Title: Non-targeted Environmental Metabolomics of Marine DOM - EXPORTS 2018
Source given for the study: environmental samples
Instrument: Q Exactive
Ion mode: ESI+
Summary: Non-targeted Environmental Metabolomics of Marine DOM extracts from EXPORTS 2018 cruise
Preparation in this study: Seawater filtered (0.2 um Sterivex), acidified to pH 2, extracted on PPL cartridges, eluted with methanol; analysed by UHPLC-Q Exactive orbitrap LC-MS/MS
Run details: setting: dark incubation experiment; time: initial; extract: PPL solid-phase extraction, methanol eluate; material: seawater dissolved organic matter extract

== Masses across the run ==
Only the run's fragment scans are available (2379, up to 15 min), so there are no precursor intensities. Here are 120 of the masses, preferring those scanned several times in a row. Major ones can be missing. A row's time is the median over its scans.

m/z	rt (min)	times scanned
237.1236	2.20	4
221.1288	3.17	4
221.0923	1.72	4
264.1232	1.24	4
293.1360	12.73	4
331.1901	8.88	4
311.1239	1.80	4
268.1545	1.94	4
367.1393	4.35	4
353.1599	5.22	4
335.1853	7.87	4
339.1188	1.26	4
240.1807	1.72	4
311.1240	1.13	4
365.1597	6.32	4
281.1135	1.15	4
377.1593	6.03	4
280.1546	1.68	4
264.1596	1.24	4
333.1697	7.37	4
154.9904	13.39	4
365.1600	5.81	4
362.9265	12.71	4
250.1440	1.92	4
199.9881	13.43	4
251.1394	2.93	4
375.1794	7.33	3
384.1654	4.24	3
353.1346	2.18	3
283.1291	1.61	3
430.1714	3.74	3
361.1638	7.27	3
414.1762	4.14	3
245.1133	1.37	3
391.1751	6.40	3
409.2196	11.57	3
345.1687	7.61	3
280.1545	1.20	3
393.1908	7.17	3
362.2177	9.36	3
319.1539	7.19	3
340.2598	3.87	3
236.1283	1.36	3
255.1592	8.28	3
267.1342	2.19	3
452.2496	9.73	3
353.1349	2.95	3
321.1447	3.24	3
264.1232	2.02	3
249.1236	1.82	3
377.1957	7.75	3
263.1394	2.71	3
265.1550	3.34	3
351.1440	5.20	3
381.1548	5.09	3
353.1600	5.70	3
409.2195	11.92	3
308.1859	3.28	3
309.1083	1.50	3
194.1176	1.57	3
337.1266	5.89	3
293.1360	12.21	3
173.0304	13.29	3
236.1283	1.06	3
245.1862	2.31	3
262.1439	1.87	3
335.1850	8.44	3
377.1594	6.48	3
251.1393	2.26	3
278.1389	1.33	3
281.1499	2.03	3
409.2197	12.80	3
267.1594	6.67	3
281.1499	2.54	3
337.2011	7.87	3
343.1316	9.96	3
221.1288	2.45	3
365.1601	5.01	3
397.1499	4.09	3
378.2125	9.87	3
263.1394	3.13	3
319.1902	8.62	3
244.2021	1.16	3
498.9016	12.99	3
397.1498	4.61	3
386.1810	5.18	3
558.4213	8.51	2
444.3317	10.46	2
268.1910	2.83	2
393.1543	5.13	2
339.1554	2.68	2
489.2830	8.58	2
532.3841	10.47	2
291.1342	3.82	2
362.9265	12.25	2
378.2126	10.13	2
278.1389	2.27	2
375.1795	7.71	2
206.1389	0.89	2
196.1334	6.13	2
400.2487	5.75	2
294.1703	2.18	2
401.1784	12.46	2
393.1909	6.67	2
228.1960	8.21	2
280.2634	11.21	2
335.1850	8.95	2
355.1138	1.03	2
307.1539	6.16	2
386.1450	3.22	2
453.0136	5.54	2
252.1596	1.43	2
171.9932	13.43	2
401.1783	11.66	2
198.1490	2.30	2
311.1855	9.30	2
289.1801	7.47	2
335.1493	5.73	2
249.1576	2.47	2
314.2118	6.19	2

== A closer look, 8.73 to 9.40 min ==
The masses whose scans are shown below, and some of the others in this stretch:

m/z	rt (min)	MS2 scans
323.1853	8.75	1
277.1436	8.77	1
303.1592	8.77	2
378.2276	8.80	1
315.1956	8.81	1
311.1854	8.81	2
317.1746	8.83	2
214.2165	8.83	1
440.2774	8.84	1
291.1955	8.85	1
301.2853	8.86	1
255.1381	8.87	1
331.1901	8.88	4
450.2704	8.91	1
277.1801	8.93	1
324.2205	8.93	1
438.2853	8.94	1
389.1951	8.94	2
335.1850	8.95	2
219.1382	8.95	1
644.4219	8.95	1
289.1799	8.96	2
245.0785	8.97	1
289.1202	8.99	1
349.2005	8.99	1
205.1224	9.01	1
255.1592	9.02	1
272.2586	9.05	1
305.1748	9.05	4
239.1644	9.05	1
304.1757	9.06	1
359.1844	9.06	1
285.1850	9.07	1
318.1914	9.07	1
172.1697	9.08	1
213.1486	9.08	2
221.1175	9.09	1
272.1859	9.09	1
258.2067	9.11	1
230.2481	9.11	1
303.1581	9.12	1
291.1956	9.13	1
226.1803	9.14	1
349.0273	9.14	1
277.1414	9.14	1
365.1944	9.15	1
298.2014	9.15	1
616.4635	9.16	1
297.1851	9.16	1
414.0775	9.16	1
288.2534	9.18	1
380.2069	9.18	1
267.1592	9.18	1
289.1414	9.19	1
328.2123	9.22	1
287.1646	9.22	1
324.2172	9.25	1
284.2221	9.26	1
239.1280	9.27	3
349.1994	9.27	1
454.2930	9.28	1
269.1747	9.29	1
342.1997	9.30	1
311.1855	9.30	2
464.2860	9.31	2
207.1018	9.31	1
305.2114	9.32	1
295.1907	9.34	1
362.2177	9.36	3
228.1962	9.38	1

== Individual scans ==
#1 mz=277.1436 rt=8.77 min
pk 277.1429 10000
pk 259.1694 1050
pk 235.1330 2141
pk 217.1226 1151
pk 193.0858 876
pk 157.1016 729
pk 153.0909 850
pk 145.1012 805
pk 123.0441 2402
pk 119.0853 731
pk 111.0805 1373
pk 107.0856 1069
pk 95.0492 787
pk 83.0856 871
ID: Ion formula C16H21O4+; adduct and structure open. Estimated probability 0.99.
Fragment ions: 83.0856 C6H11+ (loss of C10H10O4); 95.0492 C6H7O+ (loss of C10H14O3); 107.0856 C8H11+ (loss of C8H10O4); 111.0805 C7H11O+ (loss of C9H10O3); 119.0853 C9H11+ (loss of C7H10O4); 123.0441 C7H7O2+ (loss of C9H14O2); 145.1012 C11H13+ (loss of C5H8O4); 153.0909 C9H13O2+ (loss of C7H8O2); 157.1016 C12H13+ (loss of C4H8O4); 193.0858 C11H13O3+ (loss of C5H8O); 217.1226 C14H17O2+ (loss of C2H4O2); 235.1330 C14H19O3+ (loss of C2H2O); 277.1429 precursor

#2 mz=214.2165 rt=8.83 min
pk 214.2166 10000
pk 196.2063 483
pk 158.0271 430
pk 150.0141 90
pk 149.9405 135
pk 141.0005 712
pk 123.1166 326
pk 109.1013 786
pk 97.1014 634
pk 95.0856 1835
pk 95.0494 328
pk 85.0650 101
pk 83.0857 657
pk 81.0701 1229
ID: Ion formula C13H28NO+; adduct and structure open. Estimated probability 1.00.
Fragment ions: 81.0701 C6H9+; 83.0857 C6H11+ (loss of C7H17NO); 85.0650 C5H9O+ (loss of C8H19N); 95.0856 C7H11+; 97.1014 C7H13+ (loss of C6H15NO); 109.1013 C8H13+; 196.2063 C13H26N+ (loss of H2O); 214.2166 precursor

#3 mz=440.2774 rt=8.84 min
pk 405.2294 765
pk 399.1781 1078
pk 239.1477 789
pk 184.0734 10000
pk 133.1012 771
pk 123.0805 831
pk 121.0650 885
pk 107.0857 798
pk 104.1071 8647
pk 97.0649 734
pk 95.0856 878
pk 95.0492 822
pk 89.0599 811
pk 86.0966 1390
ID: LPC 12:0, C20H42NO7P, [M+H]+; lysophosphatidylcholine by its class-specific fragments.
Fragment ions: 86.0966 C5H12N+; 89.0599 C4H9O2+; 95.0492 C6H7O+; 95.0856 C7H11+; 97.0649 C6H9O+; 104.1071 C5H14NO+; 107.0857 C8H11+; 121.0650 C8H9O+; 133.1012 C10H13+; 184.0734 C5H15NO4P+

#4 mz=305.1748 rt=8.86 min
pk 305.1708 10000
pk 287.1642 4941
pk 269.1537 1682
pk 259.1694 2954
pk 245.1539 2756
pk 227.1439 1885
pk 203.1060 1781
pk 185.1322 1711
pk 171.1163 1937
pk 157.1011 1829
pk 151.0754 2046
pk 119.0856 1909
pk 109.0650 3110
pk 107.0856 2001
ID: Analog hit: parthenolide | C=C1C(=O)OC2C1CCC(C)=CCCC1(C)OC21 | [M+H]+ | delta +56.0262 | +C3H4O. That gives C18H24O4 ([M+H]+). The link is tentative.
Fragment ions: 107.0856 C8H11+ (loss of C10H14O4); 109.0650 C7H9O+ (loss of C11H16O3); 119.0856 C9H11+ (loss of C9H14O4); 151.0754 C9H11O2+ (loss of C9H14O2); 157.1011 C12H13+ (loss of C6H12O4); 171.1163 C13H15+ (loss of C5H10O4); 185.1322 C14H17+ (loss of C4H8O4); 203.1060 C13H15O2+ (loss of C5H10O2); 227.1439 C16H19O+ (loss of C2H6O3); 245.1539 C16H21O2+ (loss of C2H4O2); 259.1694 C17H23O2+ (loss of CH2O2); 269.1537 C18H21O2+ (loss of 2 H2O); 287.1642 C18H23O3+ (loss of H2O)

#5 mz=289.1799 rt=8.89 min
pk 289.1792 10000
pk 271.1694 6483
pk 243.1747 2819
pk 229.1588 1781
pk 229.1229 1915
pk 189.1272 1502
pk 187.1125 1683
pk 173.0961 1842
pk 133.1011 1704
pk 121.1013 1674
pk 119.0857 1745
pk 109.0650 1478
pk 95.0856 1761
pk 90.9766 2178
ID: Ion formula C18H25O3+; adduct and structure open. Estimated probability 0.99.
Fragment ions: 95.0856 C7H11+ (loss of C11H14O3); 109.0650 C7H9O+ (loss of C11H16O2); 119.0857 C9H11+ (loss of C9H14O3); 121.1013 C9H13+ (loss of C9H12O3); 133.1011 C10H13+ (loss of C8H12O3); 173.0961 C12H13O+ (loss of C6H12O2); 187.1125 C13H15O+ (loss of C5H10O2); 189.1272 C13H17O+ (loss of C5H8O2); 229.1229 C15H17O2+ (loss of C3H8O); 229.1588 C16H21O+ (loss of C2H4O2); 243.1747 C17H23O+ (loss of CH2O2); 271.1694 C18H23O2+ (loss of H2O); 289.1792 precursor

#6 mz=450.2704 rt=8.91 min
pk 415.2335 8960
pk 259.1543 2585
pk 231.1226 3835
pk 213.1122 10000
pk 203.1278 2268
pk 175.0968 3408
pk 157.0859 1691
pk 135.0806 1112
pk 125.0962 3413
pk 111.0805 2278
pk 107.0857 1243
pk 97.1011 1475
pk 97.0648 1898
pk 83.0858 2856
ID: Likely formula C21H36O9 ([M+NH4]+, ion C21H40NO9+). Estimated probability 0.98.
Fragment ions: 83.0858 C6H11+; 97.0648 C6H9O+; 97.1011 C7H13+; 107.0857 C8H11+; 111.0805 C7H11O+; 125.0962 C8H13O+; 135.0806 C9H11O+; 157.0859 C8H13O3+; 175.0968 C8H15O4+; 203.1278 C10H19O4+; 213.1122 C11H17O4+; 231.1226 C11H19O5+; 259.1543 C13H23O5+ (loss of C8H17NO4); 415.2335 C21H35O8+ (loss of H2O + NH3)

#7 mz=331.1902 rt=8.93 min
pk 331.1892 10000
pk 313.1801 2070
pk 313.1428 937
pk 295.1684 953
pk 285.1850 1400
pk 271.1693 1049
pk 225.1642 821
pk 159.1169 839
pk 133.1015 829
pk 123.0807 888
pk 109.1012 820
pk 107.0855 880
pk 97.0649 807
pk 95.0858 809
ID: Ion formula C20H27O4+; adduct and structure open. Estimated probability 0.98.
Fragment ions: 95.0858 C7H11+; 97.0649 C6H9O+; 107.0855 C8H11+; 109.1012 C8H13+; 133.1015 C10H13+ (loss of C10H14O4); 159.1169 C12H15+ (loss of C8H12O4); 225.1642 C17H21+ (loss of C3H6O4); 271.1693 C18H23O2+ (loss of C2H4O2); 285.1850 C19H25O2+ (loss of CH2O2); 313.1801 C20H25O3+ (loss of H2O); 331.1892 precursor

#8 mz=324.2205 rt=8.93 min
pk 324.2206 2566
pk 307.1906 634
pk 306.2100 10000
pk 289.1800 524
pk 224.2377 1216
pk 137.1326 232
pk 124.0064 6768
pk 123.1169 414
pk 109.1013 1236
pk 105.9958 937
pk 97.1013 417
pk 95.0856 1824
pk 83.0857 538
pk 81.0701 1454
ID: Likely formula C15H33NO4S ([M+H]+, ion C15H34NO4S+). Estimated probability 0.97. Likely class: Organic sulfonic acids and derivatives.
Fragment ions: 81.0701 C6H9+; 83.0857 C6H11+; 95.0856 C7H11+; 97.1013 C7H13+; 105.9958 C2H4NO2S+; 109.1013 C8H13+; 123.1169 C9H15+; 124.0064 C2H6NO3S+; 224.2377 C15H30N+; 306.2100 C15H32NO3S+ (loss of H2O); 324.2206 precursor
Possible structures for C15H33NO4S [M+H]+ (probability): CCCCCCCCCCCCC(O)C(N)CS(=O)(=O)O (in silico) (0.13); CC(C)CCCCCCCCCC(O)C(N)CS(=O)(=O)O (in silico) (0.03); not listed (0.84)

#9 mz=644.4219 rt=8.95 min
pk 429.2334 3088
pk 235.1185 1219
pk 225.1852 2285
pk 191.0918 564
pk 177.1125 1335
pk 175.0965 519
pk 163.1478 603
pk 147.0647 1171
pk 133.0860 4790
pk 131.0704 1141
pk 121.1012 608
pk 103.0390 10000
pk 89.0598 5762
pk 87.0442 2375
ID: Likely formula C30H58O13 ([M+NH4]+, ion C30H62NO13+). Estimated probability 0.99. Likely class: Carboxylic acids and derivatives.
Fragment ions: 87.0442 C4H7O2+; 89.0598 C4H9O2+; 103.0390 C4H7O3+; 121.1012 C9H13+; 131.0704 C6H11O3+; 133.0860 C6H13O3+; 147.0647 C6H11O4+; 163.1478 C12H19+; 175.0965 C8H15O4+; 177.1125 C8H17O4+; 191.0918 C8H15O5+; 225.1852 C14H25O2+; 235.1185 C10H19O6+; 429.2334 C18H37O11+

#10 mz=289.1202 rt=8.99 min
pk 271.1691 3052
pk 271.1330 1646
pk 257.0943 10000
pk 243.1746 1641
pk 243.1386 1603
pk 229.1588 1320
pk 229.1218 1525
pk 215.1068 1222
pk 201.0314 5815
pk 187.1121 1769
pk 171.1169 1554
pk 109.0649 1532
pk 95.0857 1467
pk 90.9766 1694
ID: Losses from the precursor: CH4O to 257.0943. By mass alone: 171.1169 C13H15+, 109.0649 C7H9O+, 95.0857 C7H11+. Formula: undetermined. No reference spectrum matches.

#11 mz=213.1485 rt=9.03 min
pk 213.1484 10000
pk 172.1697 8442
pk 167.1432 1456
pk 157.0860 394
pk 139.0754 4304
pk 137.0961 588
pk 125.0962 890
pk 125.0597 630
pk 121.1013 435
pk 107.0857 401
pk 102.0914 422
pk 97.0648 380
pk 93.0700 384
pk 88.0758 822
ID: Likely formula C12H20O3 ([M+H]+, ion C12H21O3+).

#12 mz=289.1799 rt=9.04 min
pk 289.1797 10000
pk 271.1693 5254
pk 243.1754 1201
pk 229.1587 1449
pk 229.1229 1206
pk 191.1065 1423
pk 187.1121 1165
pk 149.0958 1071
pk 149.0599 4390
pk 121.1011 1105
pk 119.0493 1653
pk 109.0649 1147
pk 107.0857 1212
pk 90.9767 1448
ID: Ion formula C18H25O3+; adduct and structure open. Estimated probability 1.00.
Fragment ions: 107.0857 C8H11+ (loss of C10H14O3); 109.0649 C7H9O+ (loss of C11H16O2); 119.0493 C8H7O+ (loss of C10H18O2); 121.1011 C9H13+ (loss of C9H12O3); 149.0599 C9H9O2+ (loss of C9H16O); 149.0958 C10H13O+ (loss of C8H12O2); 187.1121 C13H15O+ (loss of C5H10O2); 191.1065 C12H15O2+ (loss of C6H10O); 229.1229 C15H17O2+ (loss of C3H8O); 229.1587 C16H21O+ (loss of C2H4O2); 243.1754 C17H23O+ (loss of CH2O2); 271.1693 C18H23O2+ (loss of H2O); 289.1797 precursor

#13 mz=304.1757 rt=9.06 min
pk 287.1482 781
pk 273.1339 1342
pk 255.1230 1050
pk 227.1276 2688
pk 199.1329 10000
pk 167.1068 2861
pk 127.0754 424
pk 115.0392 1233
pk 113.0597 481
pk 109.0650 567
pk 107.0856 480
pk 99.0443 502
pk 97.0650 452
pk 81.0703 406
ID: Likely formula C14H22O6 ([M+NH4]+, ion C14H26NO6+). Estimated probability 0.99.
Fragment ions: 81.0703 C6H9+; 97.0650 C6H9O+; 99.0443 C5H7O2+; 107.0856 C8H11+ (loss of C6H15NO6); 109.0650 C7H9O+ (loss of C7H17NO5); 113.0597 C6H9O2+ (loss of C8H17NO4); 115.0392 C5H7O3+ (loss of C9H19NO3); 127.0754 C7H11O2+ (loss of C7H15NO4); 167.1068 C10H15O2+ (loss of C4H11NO4); 199.1329 C11H19O3+ (loss of C3H7NO3); 227.1276 C12H19O4+ (loss of C2H7NO2); 255.1230 C13H19O5+; 273.1339 C13H21O6+ (loss of CH5N); 287.1482 C14H23O6+ (loss of NH3)

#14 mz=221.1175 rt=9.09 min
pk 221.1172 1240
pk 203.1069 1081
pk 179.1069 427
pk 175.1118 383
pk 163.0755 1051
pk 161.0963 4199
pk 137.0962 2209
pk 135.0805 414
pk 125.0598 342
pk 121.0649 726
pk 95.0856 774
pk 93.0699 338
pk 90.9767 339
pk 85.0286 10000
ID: Ion formula C13H17O3+; adduct and structure open. Estimated probability 1.00.
Fragment ions: 85.0286 C4H5O2+ (loss of C9H12O); 95.0856 C7H11+ (loss of C6H6O3); 121.0649 C8H9O+ (loss of C5H8O2); 135.0805 C9H11O+ (loss of C4H6O2); 137.0962 C9H13O+ (loss of C4H4O2); 161.0963 C11H13O+ (loss of C2H4O2); 163.0755 C10H11O2+ (loss of C3H6O); 179.1069 C11H15O2+ (loss of C2H2O); 203.1069 C13H15O2+ (loss of H2O); 221.1172 precursor

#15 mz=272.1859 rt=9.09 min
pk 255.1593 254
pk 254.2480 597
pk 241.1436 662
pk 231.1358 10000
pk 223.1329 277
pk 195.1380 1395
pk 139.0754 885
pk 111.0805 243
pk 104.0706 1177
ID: Best ion formula, uncertain: C14H26NO4+. Another ion of the same compound would help confirm this. Some main peaks are unassigned, so the spectrum may be mixed.

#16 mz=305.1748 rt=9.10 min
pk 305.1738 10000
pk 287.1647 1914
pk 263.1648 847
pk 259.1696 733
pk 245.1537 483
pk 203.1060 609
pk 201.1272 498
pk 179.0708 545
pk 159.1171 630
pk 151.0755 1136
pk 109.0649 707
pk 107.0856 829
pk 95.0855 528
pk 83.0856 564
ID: Ion formula C18H25O4+; adduct and structure open. Estimated probability 1.00.
Fragment ions: 83.0856 C6H11+; 95.0855 C7H11+; 107.0856 C8H11+ (loss of C10H14O4); 109.0649 C7H9O+ (loss of C11H16O3); 151.0755 C9H11O2+ (loss of C9H14O2); 159.1171 C12H15+ (loss of C6H10O4); 179.0708 C10H11O3+ (loss of C8H14O); 201.1272 C14H17O+ (loss of C4H8O3); 203.1060 C13H15O2+ (loss of C5H10O2); 245.1537 C16H21O2+ (loss of C2H4O2); 259.1696 C17H23O2+ (loss of CH2O2); 263.1648 C16H23O3+ (loss of C2H2O); 287.1647 C18H23O3+ (loss of H2O); 305.1738 precursor

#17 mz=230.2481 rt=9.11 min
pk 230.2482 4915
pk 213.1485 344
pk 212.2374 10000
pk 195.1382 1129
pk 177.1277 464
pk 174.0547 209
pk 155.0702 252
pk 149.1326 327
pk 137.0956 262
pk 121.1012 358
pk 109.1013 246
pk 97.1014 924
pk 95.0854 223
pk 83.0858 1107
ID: Likely formula C14H31NO ([M+H]+, ion C14H32NO+). Estimated probability 0.95.
Fragment ions: 83.0858 C6H11+; 97.1014 C7H13+; 212.2374 C14H30N+ (loss of H2O); 230.2482 precursor

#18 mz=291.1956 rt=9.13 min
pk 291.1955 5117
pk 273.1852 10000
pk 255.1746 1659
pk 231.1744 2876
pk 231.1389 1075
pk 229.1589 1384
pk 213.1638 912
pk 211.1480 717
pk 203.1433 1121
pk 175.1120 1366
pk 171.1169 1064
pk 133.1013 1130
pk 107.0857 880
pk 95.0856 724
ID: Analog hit: androstanedione | CC12CCC3C(CCC4CC(=O)CCC43C)C1CCC2=O | [M+H]+ | delta +1.9793 | +O -CH2. Likely C18H26O3, observed as [M+H]+. The link is tentative.
Fragment ions: 95.0856 C7H11+ (loss of C11H16O3); 107.0857 C8H11+ (loss of C10H16O3); 133.1013 C10H13+ (loss of C8H14O3); 171.1169 C13H15+ (loss of C5H12O3); 175.1120 C12H15O+ (loss of C6H12O2); 203.1433 C14H19O+ (loss of C4H8O2); 211.1480 C16H19+; 213.1638 C16H21+ (loss of C2H6O3); 229.1589 C16H21O+ (loss of C2H6O2); 231.1389 C15H19O2+ (loss of C3H8O); 231.1744 C16H23O+ (loss of C2H4O2); 255.1746 C18H23O+ (loss of 2 H2O); 273.1852 C18H25O2+ (loss of H2O); 291.1955 precursor

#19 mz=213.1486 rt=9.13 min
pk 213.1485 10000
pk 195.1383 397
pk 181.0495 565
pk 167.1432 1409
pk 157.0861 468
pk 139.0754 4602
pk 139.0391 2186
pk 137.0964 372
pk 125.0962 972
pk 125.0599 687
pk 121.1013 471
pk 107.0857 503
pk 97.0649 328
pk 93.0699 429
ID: Likely formula C12H20O3 ([M+H]+, ion C12H21O3+). Estimated probability 0.97.
Fragment ions: 93.0699 C7H9+ (loss of C5H12O3); 97.0649 C6H9O+ (loss of C6H12O2); 107.0857 C8H11+ (loss of C4H10O3); 121.1013 C9H13+ (loss of C3H8O3); 125.0599 C7H9O2+ (loss of C5H12O); 125.0962 C8H13O+ (loss of C4H8O2); 137.0964 C9H13O+ (loss of C3H8O2); 139.0754 C8H11O2+ (loss of C4H10O); 157.0861 C8H13O3+ (loss of C4H8); 167.1432 C11H19O+ (loss of CH2O2); 195.1383 C12H19O2+ (loss of H2O); 213.1485 precursor

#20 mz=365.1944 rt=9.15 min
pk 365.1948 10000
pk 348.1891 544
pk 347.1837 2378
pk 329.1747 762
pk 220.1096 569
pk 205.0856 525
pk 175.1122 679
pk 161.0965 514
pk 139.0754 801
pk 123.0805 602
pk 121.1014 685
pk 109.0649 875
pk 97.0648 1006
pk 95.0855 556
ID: Best ion formula, uncertain: C18H30NaO6+. Another ion of the same compound would help confirm this. Estimated probability 0.55.
Fragment ions: 95.0855 C7H11+; 97.0648 C6H9O+; 109.0649 C7H9O+; 121.1014 C9H13+; 139.0754 C8H11O2+; 161.0965 C11H13O+; 175.1122 C12H15O+; 347.1837 C18H28NaO5+ (loss of H2O); 365.1948 precursor

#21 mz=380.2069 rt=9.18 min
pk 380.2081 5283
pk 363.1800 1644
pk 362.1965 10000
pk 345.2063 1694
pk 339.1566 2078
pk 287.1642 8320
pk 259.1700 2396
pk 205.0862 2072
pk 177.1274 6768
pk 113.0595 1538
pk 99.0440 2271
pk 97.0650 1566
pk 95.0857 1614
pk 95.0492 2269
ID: Ion formula C20H30NO6+; adduct and structure open. Estimated probability 1.00.
Fragment ions: 95.0492 C6H7O+; 95.0857 C7H11+; 97.0650 C6H9O+; 99.0440 C5H7O2+; 113.0595 C6H9O2+; 177.1274 C12H17O+; 205.0862 C12H13O3+ (loss of C8H17NO3); 259.1700 C17H23O2+ (loss of C3H7NO4); 287.1642 C18H23O3+ (loss of C2H7NO3); 362.1965 C20H28NO5+ (loss of H2O); 363.1800 C20H27O6+ (loss of NH3); 380.2081 precursor

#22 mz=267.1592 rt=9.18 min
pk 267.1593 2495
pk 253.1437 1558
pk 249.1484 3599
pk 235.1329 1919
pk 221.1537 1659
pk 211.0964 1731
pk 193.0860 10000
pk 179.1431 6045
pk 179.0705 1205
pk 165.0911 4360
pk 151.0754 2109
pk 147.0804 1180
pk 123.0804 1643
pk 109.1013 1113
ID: Ion formula C15H23O4+; adduct and structure open. Estimated probability 1.00.
Fragment ions: 109.1013 C8H13+ (loss of C7H10O4); 147.0804 C10H11O+ (loss of C5H12O3); 151.0754 C9H11O2+ (loss of C6H12O2); 165.0911 C10H13O2+ (loss of C5H10O2); 179.0705 C10H11O3+ (loss of C5H12O); 179.1431 C12H19O+ (loss of C3H4O3); 193.0860 C11H13O3+ (loss of C4H10O); 211.0964 C11H15O4+ (loss of C4H8); 221.1537 C14H21O2+ (loss of CH2O2); 235.1329 C14H19O3+ (loss of CH4O); 249.1484 C15H21O3+ (loss of H2O); 253.1437 C14H21O4+ (loss of CH2); 267.1593 precursor

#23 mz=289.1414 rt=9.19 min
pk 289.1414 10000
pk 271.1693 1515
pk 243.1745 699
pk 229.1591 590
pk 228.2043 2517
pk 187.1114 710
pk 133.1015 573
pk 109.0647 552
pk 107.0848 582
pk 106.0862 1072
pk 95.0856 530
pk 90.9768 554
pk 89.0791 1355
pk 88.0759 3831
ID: Best ion formula, uncertain: C15H22NaO4+.

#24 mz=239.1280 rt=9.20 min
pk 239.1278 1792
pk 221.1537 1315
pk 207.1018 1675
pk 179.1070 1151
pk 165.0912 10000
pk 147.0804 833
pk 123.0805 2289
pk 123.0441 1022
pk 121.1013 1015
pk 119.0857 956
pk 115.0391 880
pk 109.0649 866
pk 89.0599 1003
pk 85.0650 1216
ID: Likely formula C13H18O4 ([M+H]+, ion C13H19O4+). Estimated probability 0.82.
Fragment ions: 85.0650 C5H9O+ (loss of C8H10O3); 89.0599 C4H9O2+ (loss of C9H10O2); 109.0649 C7H9O+ (loss of C6H10O3); 115.0391 C5H7O3+ (loss of C8H12O); 119.0857 C9H11+ (loss of C4H8O4); 121.1013 C9H13+ (loss of C4H6O4); 123.0441 C7H7O2+ (loss of C6H12O2); 147.0804 C10H11O+ (loss of C3H8O3); 165.0912 C10H13O2+ (loss of C3H6O2); 179.1070 C11H15O2+ (loss of C2H4O2); 207.1018 C12H15O3+ (loss of CH4O); 239.1278 precursor

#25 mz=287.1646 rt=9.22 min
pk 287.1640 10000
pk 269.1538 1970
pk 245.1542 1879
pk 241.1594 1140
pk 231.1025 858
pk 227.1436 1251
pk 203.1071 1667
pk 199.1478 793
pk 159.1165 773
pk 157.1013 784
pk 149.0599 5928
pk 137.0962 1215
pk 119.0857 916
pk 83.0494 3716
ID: Ion formula C18H23O3+; adduct and structure open. Estimated probability 1.00.
Fragment ions: 83.0494 C5H7O+; 119.0857 C9H11+ (loss of C9H12O3); 137.0962 C9H13O+ (loss of C9H10O2); 149.0599 C9H9O2+ (loss of C9H14O); 157.1013 C12H13+ (loss of C6H10O3); 159.1165 C12H15+ (loss of C6H8O3); 199.1478 C15H19+ (loss of C3H4O3); 203.1071 C13H15O2+ (loss of C5H8O); 227.1436 C16H19O+ (loss of C2H4O2); 231.1025 C14H15O3+ (loss of C4H8); 241.1594 C17H21O+ (loss of CH2O2); 245.1542 C16H21O2+ (loss of C2H2O); 269.1538 C18H21O2+ (loss of H2O); 287.1640 precursor

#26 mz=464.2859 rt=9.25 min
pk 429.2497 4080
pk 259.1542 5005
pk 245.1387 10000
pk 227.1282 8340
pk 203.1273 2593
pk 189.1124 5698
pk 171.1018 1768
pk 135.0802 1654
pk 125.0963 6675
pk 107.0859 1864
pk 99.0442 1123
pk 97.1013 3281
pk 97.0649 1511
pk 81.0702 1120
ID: Likely formula C22H38O9 ([M+NH4]+, ion C22H42NO9+). Estimated probability 0.98.
Fragment ions: 81.0702 C6H9+; 97.0649 C6H9O+; 97.1013 C7H13+; 99.0442 C5H7O2+; 107.0859 C8H11+; 125.0963 C8H13O+; 135.0802 C9H11O+; 171.1018 C9H15O3+; 189.1124 C9H17O4+; 203.1273 C10H19O4+; 227.1282 C12H19O4+; 245.1387 C12H21O5+; 259.1542 C13H23O5+; 429.2497 C22H37O8+ (loss of H2O + NH3)
Possible structures for C22H38O9 [M+NH4]+ (probability): COC(=O)CCCCCCCC(=O)OCC(O)COC(=O)CCCCCCCC(=O)O (in silico) (0.05); COC(=O)CCCCCCCC(=O)OC(CO)COC(=O)CCCCCCCC(=O)O (in silico) (0.04); COC(=O)CCCCCCCC(=O)OCC(CO)OC(=O)CCCCCCCC(=O)O (in silico) (0.04); not listed (0.87)

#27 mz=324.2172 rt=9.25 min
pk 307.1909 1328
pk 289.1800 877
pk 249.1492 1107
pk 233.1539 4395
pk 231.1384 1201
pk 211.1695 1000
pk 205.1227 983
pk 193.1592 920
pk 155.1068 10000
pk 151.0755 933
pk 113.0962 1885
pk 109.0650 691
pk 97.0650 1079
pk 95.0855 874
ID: Likely formula C18H26O4 ([M+NH4]+, ion C18H30NO4+). Estimated probability 0.94.
Fragment ions: 95.0855 C7H11+; 97.0650 C6H9O+; 109.0650 C7H9O+; 113.0962 C7H13O+; 151.0755 C9H11O2+ (loss of C9H19NO2); 155.1068 C9H15O2+ (loss of C9H15NO2); 193.1592 C13H21O+ (loss of C5H9NO3); 205.1227 C13H17O2+ (loss of C5H13NO2); 211.1695 C13H23O2+ (loss of C5H7NO2); 231.1384 C15H19O2+; 233.1539 C15H21O2+ (loss of C3H9NO2); 249.1492 C15H21O3+ (loss of C3H9NO); 289.1800 C18H25O3+ (loss of H2O + NH3); 307.1909 C18H27O4+ (loss of NH3)

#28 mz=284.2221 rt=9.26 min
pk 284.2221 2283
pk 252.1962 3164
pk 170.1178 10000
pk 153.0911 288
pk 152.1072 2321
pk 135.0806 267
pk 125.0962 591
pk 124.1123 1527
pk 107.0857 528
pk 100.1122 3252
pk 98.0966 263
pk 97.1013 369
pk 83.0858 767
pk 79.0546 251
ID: Likely formula C16H29NO3 ([M+H]+, ion C16H30NO3+). Estimated probability 0.97. Likely class: Fatty Acyls.
Fragment ions: 83.0858 C6H11+; 100.1122 C6H14N+ (loss of C10H16O3); 107.0857 C8H11+ (loss of C8H19NO3); 124.1123 C8H14N+ (loss of C8H16O3); 125.0962 C8H13O+ (loss of C8H17NO2); 152.1072 C9H14NO+ (loss of C7H16O2); 170.1178 C9H16NO2+ (loss of C7H14O); 252.1962 C15H26NO2+ (loss of CH4O); 284.2221 precursor

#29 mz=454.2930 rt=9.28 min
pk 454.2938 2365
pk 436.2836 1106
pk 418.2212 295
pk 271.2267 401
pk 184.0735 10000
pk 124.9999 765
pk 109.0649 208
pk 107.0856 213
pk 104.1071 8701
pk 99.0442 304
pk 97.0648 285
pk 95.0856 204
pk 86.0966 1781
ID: [M+H]+ of LPC 13:0, C21H44NO7P (rule-based lipid annotation). The spectrum gives chain length, not branching or attachment site.
Fragment ions: 86.0966 C5H12N+; 104.1071 C5H14NO+; 124.9999 C2H6O4P+; 184.0735 C5H15NO4P+; 271.2267 C16H31O3+ (loss of C5H14NO4P); 436.2836 C21H43NO6P+ (loss of H2O); 454.2938 precursor

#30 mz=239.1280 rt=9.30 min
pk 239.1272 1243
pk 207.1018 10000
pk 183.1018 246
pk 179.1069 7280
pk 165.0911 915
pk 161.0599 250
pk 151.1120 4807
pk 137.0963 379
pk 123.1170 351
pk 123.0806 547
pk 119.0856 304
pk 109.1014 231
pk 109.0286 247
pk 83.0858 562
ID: Ion formula C13H19O4+; adduct and structure open. Estimated probability 1.00.
Fragment ions: 83.0858 C6H11+ (loss of C7H8O4); 151.1120 C10H15O+ (loss of C3H4O3); 165.0911 C10H13O2+ (loss of C3H6O2); 179.1069 C11H15O2+ (loss of C2H4O2); 207.1018 C12H15O3+ (loss of CH4O); 239.1272 precursor

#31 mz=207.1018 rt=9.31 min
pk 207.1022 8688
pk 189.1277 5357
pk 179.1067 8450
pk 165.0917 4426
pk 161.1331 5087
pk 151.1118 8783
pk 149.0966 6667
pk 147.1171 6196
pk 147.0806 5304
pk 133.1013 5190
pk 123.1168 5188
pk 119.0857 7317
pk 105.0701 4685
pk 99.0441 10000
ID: Ion formula C12H15O3+; adduct and structure open. Estimated probability 1.00.
Fragment ions: 99.0441 C5H7O2+ (loss of C7H8O); 105.0701 C8H9+ (loss of C4H6O3); 119.0857 C9H11+ (loss of C3H4O3); 123.1168 C9H15+ (loss of C3O3); 133.1013 C10H13+ (loss of C2H2O3); 147.0806 C10H11O+ (loss of C2H4O2); 149.0966 C10H13O+ (loss of C2H2O2); 151.1118 C10H15O+ (loss of C2O2); 165.0917 C10H13O2+ (loss of C2H2O); 179.1067 C11H15O2+ (loss of CO); 207.1022 precursor

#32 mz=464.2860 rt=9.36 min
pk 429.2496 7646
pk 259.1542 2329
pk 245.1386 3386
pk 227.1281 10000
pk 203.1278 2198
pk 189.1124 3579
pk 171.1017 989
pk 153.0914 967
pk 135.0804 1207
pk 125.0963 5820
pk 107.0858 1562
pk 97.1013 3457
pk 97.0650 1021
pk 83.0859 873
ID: Likely formula C22H38O9 ([M+NH4]+, ion C22H42NO9+). Estimated probability 0.98.
Fragment ions: 83.0859 C6H11+; 97.0650 C6H9O+; 97.1013 C7H13+; 107.0858 C8H11+; 125.0963 C8H13O+; 135.0804 C9H11O+; 153.0914 C9H13O2+; 171.1017 C9H15O3+; 189.1124 C9H17O4+; 203.1278 C10H19O4+; 227.1281 C12H19O4+; 245.1386 C12H21O5+; 259.1542 C13H23O5+; 429.2496 C22H37O8+ (loss of H2O + NH3)
Possible structures for C22H38O9 [M+NH4]+ (probability): COC(=O)CCCCCCCC(=O)OCC(O)COC(=O)CCCCCCCC(=O)O (in silico) (0.05); COC(=O)CCCCCCCC(=O)OC(CO)COC(=O)CCCCCCCC(=O)O (in silico) (0.04); COC(=O)CCCCCCCC(=O)OCC(CO)OC(=O)CCCCCCCC(=O)O (in silico) (0.04); not listed (0.87)

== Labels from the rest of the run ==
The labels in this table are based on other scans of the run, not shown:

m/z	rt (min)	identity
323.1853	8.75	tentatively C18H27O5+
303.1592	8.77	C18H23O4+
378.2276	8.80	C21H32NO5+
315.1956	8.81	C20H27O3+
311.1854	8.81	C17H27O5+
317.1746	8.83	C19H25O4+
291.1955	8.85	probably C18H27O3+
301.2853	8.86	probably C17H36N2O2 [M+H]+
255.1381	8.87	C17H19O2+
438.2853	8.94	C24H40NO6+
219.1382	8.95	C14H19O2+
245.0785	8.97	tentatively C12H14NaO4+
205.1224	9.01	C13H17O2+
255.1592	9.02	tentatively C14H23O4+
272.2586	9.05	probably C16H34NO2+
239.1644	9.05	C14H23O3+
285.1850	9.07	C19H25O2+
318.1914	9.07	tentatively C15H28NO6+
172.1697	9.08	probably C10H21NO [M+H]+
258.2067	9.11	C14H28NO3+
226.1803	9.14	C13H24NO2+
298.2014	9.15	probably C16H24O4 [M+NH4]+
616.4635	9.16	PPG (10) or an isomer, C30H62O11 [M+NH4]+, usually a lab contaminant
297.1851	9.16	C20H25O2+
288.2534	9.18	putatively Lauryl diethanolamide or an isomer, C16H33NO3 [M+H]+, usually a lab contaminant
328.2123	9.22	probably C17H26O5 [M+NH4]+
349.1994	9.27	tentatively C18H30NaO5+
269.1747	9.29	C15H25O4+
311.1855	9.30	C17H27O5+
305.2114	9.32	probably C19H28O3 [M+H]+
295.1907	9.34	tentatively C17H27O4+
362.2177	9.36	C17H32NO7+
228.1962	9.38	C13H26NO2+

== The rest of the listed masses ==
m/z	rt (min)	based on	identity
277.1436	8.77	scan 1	C16H21O4+
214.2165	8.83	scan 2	C13H28NO+
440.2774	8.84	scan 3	LPC 12:0, C20H42NO7P [M+H]+
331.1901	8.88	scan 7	C20H27O4+
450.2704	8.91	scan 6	probably C21H36O9 [M+NH4]+
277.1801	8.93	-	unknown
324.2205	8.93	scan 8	probably C15H33NO4S [M+H]+
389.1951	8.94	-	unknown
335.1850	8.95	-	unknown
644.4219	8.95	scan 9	probably C30H58O13 [M+NH4]+
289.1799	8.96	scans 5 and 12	C18H25O3+
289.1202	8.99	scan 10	unknown
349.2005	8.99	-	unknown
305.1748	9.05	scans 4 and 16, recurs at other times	probably C18H24O4 [M+H]+ (perhaps background, or a peak's tail)
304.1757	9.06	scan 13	probably C14H22O6 [M+NH4]+
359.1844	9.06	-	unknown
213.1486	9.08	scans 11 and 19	probably C12H20O3 [M+H]+
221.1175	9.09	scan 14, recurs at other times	C13H17O3+ (perhaps background, or a peak's tail)
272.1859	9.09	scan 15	tentatively C14H26NO4+ (the spectrum may be mixed)
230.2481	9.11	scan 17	probably C14H31NO [M+H]+
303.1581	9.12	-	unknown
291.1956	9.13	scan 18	probably C18H26O3 [M+H]+
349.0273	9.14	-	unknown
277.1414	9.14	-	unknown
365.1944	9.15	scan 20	tentatively C18H30NaO6+
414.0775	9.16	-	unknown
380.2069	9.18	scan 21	C20H30NO6+
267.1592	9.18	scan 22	C15H23O4+
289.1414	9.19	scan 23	tentatively C15H22NaO4+
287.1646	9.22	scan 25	C18H23O3+
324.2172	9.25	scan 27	probably C18H26O4 [M+NH4]+
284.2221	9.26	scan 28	probably C16H29NO3 [M+H]+
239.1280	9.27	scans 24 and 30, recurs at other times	probably C13H18O4 [M+H]+ (perhaps background, or a peak's tail)
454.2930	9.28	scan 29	LPC 13:0, C21H44NO7P [M+H]+
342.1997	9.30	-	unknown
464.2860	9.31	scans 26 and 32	probably C22H38O9 [M+NH4]+
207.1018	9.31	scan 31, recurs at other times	C12H15O3+ (perhaps background, or a peak's tail)